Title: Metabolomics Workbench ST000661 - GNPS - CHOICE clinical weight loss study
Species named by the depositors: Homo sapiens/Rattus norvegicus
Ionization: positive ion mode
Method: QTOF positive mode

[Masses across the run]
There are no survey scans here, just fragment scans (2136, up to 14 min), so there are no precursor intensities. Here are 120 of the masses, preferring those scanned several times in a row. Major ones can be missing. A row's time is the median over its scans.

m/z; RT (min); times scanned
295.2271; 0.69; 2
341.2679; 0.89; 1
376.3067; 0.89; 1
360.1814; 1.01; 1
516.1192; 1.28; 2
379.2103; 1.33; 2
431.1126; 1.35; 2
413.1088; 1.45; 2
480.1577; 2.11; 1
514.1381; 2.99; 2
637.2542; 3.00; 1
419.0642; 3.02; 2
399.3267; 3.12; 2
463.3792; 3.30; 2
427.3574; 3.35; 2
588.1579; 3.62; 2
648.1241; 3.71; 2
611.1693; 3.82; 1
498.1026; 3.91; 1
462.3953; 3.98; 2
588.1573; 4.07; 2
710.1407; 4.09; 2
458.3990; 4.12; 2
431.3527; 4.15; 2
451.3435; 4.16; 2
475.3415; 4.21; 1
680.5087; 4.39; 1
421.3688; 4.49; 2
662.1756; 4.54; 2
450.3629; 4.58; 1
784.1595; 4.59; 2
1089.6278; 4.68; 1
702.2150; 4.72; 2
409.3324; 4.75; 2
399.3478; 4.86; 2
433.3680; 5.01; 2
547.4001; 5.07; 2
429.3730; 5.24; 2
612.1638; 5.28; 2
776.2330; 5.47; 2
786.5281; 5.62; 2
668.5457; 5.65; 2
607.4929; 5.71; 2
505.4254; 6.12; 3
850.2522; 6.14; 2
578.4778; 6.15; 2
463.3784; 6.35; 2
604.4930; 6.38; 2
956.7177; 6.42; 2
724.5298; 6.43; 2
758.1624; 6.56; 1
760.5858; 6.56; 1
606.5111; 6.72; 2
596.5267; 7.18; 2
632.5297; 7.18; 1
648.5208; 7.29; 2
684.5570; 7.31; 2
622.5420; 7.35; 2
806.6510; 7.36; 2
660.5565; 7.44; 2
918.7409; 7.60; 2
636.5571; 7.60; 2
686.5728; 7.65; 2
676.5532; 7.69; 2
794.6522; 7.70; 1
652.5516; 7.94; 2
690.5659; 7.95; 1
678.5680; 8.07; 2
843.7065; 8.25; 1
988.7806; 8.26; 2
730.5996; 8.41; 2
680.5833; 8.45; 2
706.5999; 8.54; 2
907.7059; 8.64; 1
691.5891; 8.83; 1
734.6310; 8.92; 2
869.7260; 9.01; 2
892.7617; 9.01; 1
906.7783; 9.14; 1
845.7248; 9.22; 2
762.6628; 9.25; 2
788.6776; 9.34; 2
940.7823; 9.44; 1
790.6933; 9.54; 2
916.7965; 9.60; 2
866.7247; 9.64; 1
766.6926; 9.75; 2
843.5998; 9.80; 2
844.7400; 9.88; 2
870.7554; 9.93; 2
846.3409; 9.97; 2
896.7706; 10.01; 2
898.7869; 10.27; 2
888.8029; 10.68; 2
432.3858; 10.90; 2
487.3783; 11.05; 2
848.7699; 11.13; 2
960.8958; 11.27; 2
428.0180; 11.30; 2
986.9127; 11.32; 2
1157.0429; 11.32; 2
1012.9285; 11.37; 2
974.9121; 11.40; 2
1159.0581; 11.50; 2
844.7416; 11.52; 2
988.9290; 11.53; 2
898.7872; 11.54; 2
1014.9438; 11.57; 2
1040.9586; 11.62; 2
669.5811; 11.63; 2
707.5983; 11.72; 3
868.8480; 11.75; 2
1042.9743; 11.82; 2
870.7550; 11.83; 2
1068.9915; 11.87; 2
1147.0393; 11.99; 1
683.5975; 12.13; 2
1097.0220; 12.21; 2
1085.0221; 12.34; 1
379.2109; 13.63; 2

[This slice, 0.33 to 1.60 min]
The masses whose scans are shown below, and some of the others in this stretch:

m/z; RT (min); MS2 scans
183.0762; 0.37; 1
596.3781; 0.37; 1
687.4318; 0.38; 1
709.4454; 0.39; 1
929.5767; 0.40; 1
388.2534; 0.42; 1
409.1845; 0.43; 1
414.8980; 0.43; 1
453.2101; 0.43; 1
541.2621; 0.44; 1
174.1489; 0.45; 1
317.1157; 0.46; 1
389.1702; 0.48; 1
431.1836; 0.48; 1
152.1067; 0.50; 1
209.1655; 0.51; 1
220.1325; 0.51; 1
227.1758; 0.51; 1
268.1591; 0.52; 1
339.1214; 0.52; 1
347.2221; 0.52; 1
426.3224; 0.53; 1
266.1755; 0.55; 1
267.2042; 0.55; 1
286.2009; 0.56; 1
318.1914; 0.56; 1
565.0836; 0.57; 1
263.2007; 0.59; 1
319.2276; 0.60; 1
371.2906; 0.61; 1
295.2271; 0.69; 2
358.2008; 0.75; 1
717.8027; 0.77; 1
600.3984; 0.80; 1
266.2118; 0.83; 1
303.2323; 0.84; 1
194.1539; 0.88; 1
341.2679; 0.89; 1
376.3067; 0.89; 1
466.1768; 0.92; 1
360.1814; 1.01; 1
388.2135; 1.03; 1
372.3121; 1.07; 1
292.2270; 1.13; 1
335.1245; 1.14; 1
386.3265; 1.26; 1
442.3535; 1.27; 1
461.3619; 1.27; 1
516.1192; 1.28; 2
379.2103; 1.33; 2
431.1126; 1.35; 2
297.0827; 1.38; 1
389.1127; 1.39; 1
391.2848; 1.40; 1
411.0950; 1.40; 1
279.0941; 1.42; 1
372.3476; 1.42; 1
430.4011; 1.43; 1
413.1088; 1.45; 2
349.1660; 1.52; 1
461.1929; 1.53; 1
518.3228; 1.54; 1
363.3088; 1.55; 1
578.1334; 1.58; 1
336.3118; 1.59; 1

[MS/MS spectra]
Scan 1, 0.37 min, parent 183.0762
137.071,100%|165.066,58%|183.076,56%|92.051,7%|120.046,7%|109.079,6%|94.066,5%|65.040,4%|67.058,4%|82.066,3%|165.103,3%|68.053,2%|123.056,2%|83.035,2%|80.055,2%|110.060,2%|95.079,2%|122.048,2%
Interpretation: C8H11N2O3+; most likely C8H10N2O3 as [M+H]+. No structure assigned.
Peak assignments: 94.066 C6H8N+; 137.071 C7H9N2O+; 165.066 C8H9N2O2+; 183.076 C8H11N2O3+ (precursor)

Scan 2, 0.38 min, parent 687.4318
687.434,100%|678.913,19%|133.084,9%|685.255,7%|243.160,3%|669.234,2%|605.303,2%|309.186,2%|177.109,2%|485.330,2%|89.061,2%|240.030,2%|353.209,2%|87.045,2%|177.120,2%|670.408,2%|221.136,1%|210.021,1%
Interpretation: Small ions: 89.061 C4H9O2+, 87.045 C4H7O2+. No confident formula. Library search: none.

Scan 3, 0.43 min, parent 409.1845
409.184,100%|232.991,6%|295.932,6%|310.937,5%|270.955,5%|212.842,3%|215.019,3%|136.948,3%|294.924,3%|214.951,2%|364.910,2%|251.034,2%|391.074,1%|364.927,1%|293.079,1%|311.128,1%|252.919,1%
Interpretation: Best ion formula, uncertain: C16H34KO9+. This ion alone may not settle the call.

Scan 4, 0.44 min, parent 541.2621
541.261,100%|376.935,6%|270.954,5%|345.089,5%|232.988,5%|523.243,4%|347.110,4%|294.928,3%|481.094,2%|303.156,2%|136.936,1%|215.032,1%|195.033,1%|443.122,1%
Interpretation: Best ion formula, uncertain: C22H46KO12+. This ion alone may not settle the call.

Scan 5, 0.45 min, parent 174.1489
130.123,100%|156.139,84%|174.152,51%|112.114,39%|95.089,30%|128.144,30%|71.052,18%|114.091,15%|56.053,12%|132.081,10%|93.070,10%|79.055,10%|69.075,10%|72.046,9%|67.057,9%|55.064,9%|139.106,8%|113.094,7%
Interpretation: Precursor loses H2O to 156.139, CH2O2 to 128.144. Small ions: 156.139 C9H18NO+, 128.144 C8H18N+. No confident formula. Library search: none.

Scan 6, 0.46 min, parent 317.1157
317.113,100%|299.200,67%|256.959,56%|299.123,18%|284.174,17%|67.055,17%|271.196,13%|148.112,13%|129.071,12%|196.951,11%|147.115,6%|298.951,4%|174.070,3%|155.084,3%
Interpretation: Small ions: 148.112 C10H14N+, 129.071 C10H9+, 67.055 C5H7+. No confident formula. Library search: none.

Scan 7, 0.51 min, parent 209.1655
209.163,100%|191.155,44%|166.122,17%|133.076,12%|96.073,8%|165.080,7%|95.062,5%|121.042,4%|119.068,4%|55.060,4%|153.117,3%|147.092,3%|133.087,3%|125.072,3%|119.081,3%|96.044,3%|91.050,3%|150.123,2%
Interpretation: Precursor loses H2O to 191.155. Candidate ion formulas, none certain: C12H21N2O+ 0.85. If right, neutral C12H20N2O, [M+H]+. Under C12H21N2O+: assigned product ions: 191.155 C12H19N2+, 166.122 C10H16NO+, 147.092 C9H11N2+, 125.072 C6H9N2O+, 96.044 C5H6NO+. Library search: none.

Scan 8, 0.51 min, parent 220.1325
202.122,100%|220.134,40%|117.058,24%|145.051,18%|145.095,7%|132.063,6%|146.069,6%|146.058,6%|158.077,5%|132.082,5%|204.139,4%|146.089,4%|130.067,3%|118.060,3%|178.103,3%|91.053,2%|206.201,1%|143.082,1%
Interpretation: Best ion formula, uncertain: C13H18NO2+.
Peak assignments: 117.058 C8H7N+•; 132.082 C9H10N+; 202.122 C13H16NO+; 220.134 C13H18NO2+ (precursor)

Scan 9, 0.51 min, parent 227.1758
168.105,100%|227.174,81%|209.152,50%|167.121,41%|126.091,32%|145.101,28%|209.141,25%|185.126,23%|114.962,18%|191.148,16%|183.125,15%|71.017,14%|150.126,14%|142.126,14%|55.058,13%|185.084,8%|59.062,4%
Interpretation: Best ion formula, uncertain: C12H23N2O2+. This ion alone may not settle the call.

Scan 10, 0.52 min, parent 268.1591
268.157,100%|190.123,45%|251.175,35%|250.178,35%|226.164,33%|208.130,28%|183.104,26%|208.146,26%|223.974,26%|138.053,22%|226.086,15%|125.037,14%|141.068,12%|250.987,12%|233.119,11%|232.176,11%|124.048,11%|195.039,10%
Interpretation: No confident formula. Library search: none.

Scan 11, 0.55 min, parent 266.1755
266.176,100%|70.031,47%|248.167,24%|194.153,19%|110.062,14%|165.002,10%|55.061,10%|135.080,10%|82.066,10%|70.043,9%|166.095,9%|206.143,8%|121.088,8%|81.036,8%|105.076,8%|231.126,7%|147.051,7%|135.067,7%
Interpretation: Best ion formula, uncertain: C15H24NO3+.

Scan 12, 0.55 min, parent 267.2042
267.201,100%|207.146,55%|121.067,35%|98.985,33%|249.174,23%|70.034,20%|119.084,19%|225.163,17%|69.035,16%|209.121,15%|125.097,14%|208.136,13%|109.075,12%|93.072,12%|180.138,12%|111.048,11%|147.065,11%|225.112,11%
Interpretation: No confident formula. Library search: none.

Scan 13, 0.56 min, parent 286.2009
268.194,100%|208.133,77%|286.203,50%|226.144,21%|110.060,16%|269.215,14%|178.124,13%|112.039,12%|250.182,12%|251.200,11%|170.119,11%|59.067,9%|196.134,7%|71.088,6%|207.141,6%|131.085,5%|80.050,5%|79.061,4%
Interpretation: Ion formula C15H28NO4+; adduct and structure open.

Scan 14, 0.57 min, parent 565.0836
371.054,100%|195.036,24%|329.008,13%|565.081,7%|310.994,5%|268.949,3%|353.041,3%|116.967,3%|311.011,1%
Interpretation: Candidate ion formulas, none certain: C16H27N2O16P2+ 0.29; C27H22N2O8PS+ 0.13. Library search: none.

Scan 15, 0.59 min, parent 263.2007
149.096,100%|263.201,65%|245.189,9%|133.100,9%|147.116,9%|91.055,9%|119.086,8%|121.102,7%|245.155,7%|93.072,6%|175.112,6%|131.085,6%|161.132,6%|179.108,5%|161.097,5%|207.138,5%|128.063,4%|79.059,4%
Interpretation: Ion formula C17H27O2+; adduct and structure open.
Peak assignments: 91.055 C7H7+; 119.086 C9H11+; 121.102 C9H13+; 131.085 C10H11+; 149.096 C10H13O+; 161.097 C11H13O+; 161.132 C12H17+; 175.112 C12H15O+; 179.108 C11H15O2+; 207.138 C13H19O2+; 245.189 C17H25O+; 263.201 C17H27O2+ (precursor)

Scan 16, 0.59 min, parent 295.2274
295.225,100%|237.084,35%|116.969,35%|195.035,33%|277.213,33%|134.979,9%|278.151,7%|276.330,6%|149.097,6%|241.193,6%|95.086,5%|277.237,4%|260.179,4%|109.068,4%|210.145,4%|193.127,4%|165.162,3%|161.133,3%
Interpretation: Small ions: 161.133 C12H17+, 149.097 C10H13O+, 95.086 C7H11+. No confident formula. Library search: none.

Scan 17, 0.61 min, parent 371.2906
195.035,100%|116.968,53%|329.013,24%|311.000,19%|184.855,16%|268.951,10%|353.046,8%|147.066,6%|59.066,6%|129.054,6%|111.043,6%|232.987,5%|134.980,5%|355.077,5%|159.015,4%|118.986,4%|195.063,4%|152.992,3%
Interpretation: Best ion formula, uncertain: C20H39N2O4+. This ion alone may not settle the call. Much of the strong signal is not assigned to this ion.

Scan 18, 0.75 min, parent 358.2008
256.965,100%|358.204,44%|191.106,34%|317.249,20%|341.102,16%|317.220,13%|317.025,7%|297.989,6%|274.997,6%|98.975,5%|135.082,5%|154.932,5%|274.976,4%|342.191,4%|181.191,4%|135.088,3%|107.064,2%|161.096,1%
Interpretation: Best ion formula, uncertain: C21H28NO4+. A better scan would help confirm this. Much of the strong signal is not assigned to this ion.

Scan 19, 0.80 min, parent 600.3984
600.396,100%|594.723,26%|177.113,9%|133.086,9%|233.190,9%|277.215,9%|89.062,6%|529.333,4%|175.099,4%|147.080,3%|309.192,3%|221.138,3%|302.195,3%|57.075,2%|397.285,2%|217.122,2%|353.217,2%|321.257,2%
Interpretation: No confident formula. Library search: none.

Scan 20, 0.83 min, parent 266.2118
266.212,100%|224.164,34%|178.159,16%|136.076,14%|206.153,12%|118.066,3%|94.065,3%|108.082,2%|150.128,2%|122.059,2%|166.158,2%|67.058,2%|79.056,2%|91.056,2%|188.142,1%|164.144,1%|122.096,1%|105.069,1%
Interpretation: Ion formula C16H28NO2+; adduct and structure open.
Peak assignments: 94.065 C6H8N+; 108.082 C7H10N+; 118.066 C8H8N+; 122.096 C8H12N+; 136.076 C8H10NO+; 150.128 C10H16N+; 164.144 C11H18N+; 178.159 C12H20N+; 206.153 C13H20NO+; 224.164 C13H22NO2+; 266.212 C16H28NO2+ (precursor)

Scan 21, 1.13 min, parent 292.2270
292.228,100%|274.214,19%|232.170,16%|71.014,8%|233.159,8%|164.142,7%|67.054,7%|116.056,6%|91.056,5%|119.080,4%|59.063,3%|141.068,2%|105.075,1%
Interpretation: Best ion formula, uncertain: C18H30NO2+.

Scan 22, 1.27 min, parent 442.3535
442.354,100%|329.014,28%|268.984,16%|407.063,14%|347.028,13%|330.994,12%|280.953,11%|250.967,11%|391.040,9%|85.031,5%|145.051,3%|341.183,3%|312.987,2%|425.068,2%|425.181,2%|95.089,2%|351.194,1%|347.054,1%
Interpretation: Best ion formula, uncertain: C25H48NO5+. This spectrum alone may not be enough to confirm it.

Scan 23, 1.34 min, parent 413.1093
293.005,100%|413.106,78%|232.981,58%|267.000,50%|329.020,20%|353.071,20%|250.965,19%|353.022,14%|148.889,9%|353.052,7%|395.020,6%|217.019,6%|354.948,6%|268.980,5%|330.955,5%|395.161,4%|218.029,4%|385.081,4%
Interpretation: Likely siloxane background ion. A better scan would help confirm this.

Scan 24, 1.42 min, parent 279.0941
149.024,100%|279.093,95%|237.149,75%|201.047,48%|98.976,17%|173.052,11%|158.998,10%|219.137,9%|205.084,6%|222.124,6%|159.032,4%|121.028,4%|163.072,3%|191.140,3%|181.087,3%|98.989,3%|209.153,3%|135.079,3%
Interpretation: Best ion formula, uncertain: C18H16OP+. Much of the strong signal is not assigned to this ion.

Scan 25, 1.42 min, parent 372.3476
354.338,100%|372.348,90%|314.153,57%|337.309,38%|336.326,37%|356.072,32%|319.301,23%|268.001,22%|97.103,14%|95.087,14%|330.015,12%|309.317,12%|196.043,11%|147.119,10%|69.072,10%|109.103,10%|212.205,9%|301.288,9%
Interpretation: Ion formula C22H46NO3+; adduct and structure open.
Peak assignments: 95.087 C7H11+; 301.288 C22H37+; 309.317 C21H41O+; 319.301 C22H39O+; 336.326 C22H42NO+; 337.309 C22H41O2+; 354.338 C22H44NO2+; 372.348 C22H46NO3+ (precursor)

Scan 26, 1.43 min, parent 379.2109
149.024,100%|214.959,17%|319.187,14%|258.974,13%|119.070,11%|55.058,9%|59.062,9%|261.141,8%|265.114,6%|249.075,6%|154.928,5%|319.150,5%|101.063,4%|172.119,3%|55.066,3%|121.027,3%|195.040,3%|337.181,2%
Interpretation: Best ion formula, uncertain: C21H31O6+. Class: Benzene and substituted derivatives.
Peak assignments: 119.070 C5H11O3+; 149.024 C8H5O3+; 249.075 C13H13O5+

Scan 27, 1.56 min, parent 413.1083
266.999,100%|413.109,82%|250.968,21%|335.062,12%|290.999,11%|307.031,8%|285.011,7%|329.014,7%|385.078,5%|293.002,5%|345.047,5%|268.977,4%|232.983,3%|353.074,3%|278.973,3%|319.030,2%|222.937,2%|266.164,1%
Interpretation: Likely siloxane background ion.

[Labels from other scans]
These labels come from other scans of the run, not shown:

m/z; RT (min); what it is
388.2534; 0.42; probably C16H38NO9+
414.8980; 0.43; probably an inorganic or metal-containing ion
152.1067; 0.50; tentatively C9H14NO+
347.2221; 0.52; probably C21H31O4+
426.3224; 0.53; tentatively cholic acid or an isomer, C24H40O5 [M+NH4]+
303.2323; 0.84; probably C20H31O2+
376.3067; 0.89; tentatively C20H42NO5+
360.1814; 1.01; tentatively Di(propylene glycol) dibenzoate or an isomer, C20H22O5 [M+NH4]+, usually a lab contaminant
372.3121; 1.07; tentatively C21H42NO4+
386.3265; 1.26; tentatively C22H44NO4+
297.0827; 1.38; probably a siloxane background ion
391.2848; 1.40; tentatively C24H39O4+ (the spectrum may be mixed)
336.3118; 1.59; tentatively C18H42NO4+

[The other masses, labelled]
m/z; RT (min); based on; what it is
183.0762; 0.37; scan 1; probably C8H10N2O3 [M+H]+
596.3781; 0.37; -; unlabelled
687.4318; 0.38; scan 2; unlabelled
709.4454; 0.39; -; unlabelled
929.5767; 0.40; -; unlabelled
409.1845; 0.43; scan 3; tentatively C16H34KO9+
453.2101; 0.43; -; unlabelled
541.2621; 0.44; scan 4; tentatively C22H46KO12+
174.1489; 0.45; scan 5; unlabelled
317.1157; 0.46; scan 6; unlabelled
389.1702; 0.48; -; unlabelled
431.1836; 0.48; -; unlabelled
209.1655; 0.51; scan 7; unlabelled
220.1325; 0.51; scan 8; tentatively C13H18NO2+
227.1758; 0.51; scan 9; tentatively C12H23N2O2+
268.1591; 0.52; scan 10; unlabelled
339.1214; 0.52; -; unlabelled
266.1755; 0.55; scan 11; tentatively C15H24NO3+
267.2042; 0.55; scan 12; unlabelled
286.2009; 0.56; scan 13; probably C15H28NO4+
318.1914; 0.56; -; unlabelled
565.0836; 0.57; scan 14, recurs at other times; unlabelled (perhaps background, or a peak's tail)
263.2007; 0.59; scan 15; C17H27O2+
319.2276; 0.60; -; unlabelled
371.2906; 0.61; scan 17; tentatively C20H39N2O4+ (the spectrum may be mixed)
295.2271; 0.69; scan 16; unlabelled
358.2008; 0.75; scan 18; tentatively C21H28NO4+ (the spectrum may be mixed)
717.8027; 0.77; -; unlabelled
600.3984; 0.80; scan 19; unlabelled
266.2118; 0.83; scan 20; C16H28NO2+
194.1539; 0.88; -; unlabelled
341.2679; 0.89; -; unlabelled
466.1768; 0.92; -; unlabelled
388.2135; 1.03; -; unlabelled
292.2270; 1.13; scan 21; tentatively C18H30NO2+
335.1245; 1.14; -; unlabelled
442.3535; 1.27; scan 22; tentatively C25H48NO5+
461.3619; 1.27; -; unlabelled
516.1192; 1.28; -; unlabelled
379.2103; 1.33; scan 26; tentatively C21H31O6+
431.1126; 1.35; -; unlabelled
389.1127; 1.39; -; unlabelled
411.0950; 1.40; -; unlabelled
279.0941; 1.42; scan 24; tentatively C18H16OP+ (the spectrum may be mixed)
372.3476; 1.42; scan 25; C22H46NO3+
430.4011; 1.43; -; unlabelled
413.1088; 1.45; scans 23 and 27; probably a siloxane background ion
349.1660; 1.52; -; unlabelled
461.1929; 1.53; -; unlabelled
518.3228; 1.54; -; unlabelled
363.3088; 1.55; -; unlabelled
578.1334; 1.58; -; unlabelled